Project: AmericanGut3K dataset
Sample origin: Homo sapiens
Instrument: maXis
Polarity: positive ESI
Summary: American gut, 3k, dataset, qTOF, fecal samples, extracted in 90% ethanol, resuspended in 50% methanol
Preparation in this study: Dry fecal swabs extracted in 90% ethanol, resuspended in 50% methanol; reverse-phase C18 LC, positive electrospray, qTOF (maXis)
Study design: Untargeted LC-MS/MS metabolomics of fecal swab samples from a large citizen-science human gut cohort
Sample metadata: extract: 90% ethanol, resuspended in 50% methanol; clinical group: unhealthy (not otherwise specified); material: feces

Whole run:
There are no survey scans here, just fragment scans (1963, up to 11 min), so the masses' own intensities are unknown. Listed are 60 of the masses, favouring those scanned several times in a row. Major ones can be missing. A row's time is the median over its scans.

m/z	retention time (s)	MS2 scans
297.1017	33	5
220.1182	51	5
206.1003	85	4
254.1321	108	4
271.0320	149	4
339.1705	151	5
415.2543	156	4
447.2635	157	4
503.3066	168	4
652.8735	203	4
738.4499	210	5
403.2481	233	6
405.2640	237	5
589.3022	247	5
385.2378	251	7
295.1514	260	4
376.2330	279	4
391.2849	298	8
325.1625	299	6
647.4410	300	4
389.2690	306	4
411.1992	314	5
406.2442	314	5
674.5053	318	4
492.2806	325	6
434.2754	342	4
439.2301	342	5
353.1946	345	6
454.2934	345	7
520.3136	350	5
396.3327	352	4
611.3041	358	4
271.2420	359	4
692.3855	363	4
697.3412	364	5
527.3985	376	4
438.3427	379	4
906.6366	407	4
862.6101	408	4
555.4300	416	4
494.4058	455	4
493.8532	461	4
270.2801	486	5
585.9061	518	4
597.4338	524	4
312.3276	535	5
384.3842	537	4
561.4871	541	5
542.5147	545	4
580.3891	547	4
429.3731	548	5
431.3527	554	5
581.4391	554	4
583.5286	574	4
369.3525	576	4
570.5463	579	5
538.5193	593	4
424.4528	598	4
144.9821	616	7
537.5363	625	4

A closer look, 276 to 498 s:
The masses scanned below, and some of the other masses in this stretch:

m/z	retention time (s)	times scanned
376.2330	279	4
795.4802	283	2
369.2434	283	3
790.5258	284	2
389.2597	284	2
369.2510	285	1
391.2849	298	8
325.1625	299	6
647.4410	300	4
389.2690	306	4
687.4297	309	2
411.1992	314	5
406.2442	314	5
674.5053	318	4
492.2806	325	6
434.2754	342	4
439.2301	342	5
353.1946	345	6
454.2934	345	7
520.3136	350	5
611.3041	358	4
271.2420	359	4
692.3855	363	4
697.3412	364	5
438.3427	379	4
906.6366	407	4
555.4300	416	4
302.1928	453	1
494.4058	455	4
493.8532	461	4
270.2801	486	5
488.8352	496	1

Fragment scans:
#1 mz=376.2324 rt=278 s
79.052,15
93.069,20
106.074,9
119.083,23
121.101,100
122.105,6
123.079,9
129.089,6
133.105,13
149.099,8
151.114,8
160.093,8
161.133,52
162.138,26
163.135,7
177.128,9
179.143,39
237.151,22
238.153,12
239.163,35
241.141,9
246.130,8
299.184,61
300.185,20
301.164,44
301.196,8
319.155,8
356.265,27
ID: C18H34NO7+; most likely C18H30O7 as [M+NH4]+. No structure assigned. This scan alone may not settle the call.
Peak formulas, by exact mass:
m/z 301.164 C15H25O6+ loss of C3H9NO
m/z 179.143 C12H19O+
m/z 177.128 C12H17O+
m/z 161.133 C12H17+
m/z 121.101 C9H13+
m/z 93.069 C7H9+

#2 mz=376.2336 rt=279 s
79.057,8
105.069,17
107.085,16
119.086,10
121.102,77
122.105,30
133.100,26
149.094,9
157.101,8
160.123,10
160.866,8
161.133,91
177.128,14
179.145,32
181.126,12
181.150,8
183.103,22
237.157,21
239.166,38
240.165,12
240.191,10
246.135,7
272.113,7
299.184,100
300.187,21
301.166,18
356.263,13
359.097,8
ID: Ion formula C18H34NO7+; adduct and structure open. This scan alone may not settle the call.
Peak formulas, by exact mass:
m/z 301.166 C15H25O6+ loss of C3H9NO
m/z 183.103 C10H15O3+
m/z 177.128 C12H17O+
m/z 161.133 C12H17+
m/z 157.101 C12H13+
m/z 121.102 C9H13+
m/z 119.086 C9H11+
m/z 107.085 C8H11+

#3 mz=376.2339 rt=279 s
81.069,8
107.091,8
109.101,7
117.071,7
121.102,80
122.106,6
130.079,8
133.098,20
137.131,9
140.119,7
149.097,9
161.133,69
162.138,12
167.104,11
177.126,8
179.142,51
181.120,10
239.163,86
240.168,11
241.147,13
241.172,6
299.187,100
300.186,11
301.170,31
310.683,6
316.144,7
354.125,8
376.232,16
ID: C18H34NO7+; most likely C18H30O7 as [M+NH4]+. No structure assigned. This scan alone may not settle the call.
Peak formulas, by exact mass:
m/z 376.232 C18H34NO7+ precursor
m/z 299.187 C16H27O5+ loss of C2H7NO2
m/z 241.147 C16H19NO+•
m/z 161.133 C12H17+
m/z 149.097 C10H13O+
m/z 121.102 C9H13+
m/z 109.101 C8H13+

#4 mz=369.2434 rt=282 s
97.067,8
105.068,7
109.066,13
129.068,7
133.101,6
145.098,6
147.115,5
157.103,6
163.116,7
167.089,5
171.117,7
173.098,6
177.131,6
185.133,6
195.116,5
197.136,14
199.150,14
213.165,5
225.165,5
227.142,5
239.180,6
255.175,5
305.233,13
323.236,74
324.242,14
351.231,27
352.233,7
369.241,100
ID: Ion formula C24H33O3+; adduct and structure open. This scan alone may not settle the call.

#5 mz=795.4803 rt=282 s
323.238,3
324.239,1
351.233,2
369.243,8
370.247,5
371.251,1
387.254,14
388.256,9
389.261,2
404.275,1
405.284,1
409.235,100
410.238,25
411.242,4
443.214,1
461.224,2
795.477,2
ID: Best ion formula, uncertain: C48H68NaO8+.
Peak formulas, by exact mass:
m/z 795.477 C48H68NaO8+ precursor
m/z 409.235 C24H34NaO4+
m/z 387.254 C24H35O4+
m/z 369.243 C24H33O3+

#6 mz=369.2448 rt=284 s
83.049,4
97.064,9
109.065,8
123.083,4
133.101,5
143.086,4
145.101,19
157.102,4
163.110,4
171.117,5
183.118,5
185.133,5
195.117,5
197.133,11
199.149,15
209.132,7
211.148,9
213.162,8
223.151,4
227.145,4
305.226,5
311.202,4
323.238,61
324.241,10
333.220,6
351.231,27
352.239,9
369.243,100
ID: Low-mass fragments fit 171.117 C13H15+, 157.102 C12H13+, 145.101 C11H13+, 143.086 C11H11+, 109.065 C7H9O+, 83.049 C5H7O+. No formula scored well. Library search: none.

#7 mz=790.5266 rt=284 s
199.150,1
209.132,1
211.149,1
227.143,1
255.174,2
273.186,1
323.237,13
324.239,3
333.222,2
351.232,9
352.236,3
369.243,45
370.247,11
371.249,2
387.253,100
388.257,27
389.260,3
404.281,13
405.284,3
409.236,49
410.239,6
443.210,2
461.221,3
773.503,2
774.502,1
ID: Best ion formula, uncertain: C48H72NO8+. Another ion of the same compound would help confirm this.
Peak formulas, by exact mass:
m/z 404.281 C24H38NO4+
m/z 387.253 C24H35O4+
m/z 369.243 C24H33O3+
m/z 351.232 C24H31O2+
m/z 323.237 C23H31O+

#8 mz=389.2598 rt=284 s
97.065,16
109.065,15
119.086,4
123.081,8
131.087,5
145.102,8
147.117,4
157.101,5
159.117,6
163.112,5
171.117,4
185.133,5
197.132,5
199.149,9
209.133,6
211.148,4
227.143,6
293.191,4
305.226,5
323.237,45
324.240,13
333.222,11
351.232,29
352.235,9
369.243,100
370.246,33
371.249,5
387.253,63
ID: Best ion formula, uncertain: C24H35O4+. What was isolated is the M+2 isotope of that ion.

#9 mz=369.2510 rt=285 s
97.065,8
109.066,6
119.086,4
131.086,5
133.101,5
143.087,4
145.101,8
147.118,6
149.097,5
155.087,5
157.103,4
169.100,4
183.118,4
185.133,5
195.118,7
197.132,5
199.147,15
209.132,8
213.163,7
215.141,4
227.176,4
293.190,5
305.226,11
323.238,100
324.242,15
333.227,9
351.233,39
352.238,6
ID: Low-mass fragments fit 145.101 C11H13+, 97.065 C6H9O+. No formula scored well. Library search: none.

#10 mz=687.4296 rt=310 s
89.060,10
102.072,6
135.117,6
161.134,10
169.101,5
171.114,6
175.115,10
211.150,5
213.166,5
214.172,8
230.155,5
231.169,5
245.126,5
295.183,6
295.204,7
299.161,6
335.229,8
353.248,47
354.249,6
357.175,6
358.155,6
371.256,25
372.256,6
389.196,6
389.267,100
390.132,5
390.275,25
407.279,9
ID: Low-mass fragments fit 135.117 C10H15+, 89.060 C4H9O2+. No formula scored well. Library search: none.

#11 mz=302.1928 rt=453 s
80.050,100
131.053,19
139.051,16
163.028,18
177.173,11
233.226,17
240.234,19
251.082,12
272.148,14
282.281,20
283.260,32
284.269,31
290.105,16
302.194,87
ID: Low-mass fragments fit 80.050 C5H6N+. No formula scored well. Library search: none.

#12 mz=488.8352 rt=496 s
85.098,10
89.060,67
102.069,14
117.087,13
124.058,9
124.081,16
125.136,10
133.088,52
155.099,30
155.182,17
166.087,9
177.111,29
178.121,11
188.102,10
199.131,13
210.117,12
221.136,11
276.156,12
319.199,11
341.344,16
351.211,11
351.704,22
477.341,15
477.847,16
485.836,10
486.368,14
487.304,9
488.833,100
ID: Low-mass fragments fit 89.060 C4H9O2+. Often a marker: 89.060 (polyethylene glycol unit); isomers are possible. No formula scored well. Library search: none.

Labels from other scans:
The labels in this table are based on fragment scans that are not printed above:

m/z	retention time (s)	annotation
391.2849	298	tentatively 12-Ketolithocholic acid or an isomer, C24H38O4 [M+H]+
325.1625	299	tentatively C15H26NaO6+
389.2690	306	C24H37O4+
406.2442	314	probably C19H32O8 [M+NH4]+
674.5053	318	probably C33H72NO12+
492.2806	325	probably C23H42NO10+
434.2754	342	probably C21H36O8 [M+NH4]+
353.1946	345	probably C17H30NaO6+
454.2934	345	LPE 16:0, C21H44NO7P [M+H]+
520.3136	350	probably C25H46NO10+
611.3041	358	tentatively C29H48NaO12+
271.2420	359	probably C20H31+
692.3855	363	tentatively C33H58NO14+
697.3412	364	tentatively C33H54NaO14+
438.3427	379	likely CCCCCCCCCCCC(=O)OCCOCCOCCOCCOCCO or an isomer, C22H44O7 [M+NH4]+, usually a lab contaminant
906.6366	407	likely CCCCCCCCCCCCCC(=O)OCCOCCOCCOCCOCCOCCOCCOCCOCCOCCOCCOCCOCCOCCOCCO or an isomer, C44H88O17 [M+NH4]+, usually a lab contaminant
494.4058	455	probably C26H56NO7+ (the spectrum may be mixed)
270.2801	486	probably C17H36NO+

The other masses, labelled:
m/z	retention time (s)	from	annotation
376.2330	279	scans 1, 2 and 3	probably C18H30O7 [M+NH4]+
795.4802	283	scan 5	tentatively C48H68NaO8+
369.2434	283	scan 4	probably C24H33O3+
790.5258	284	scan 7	tentatively C48H72NO8+
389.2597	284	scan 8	perhaps an isotope peak of C24H35O4+
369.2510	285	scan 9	unassigned
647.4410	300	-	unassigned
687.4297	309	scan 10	unassigned
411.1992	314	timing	probably [M+Na]+ of the molecule that gives 406.2442 (C19H32O8)
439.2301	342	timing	probably [M+Na]+ of the molecule that gives 434.2754 (C21H36O8)
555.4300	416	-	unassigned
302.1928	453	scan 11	unassigned
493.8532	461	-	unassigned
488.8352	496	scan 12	unassigned

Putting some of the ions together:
- At 314 s, 2 masses probably come from one molecule, C19H32O8: 406.2442 [M+NH4]+ and 411.1992 [M+Na]+.
- At 342 s, 2 masses probably come from one molecule, C21H36O8: 434.2754 [M+NH4]+ and 439.2301 [M+Na]+.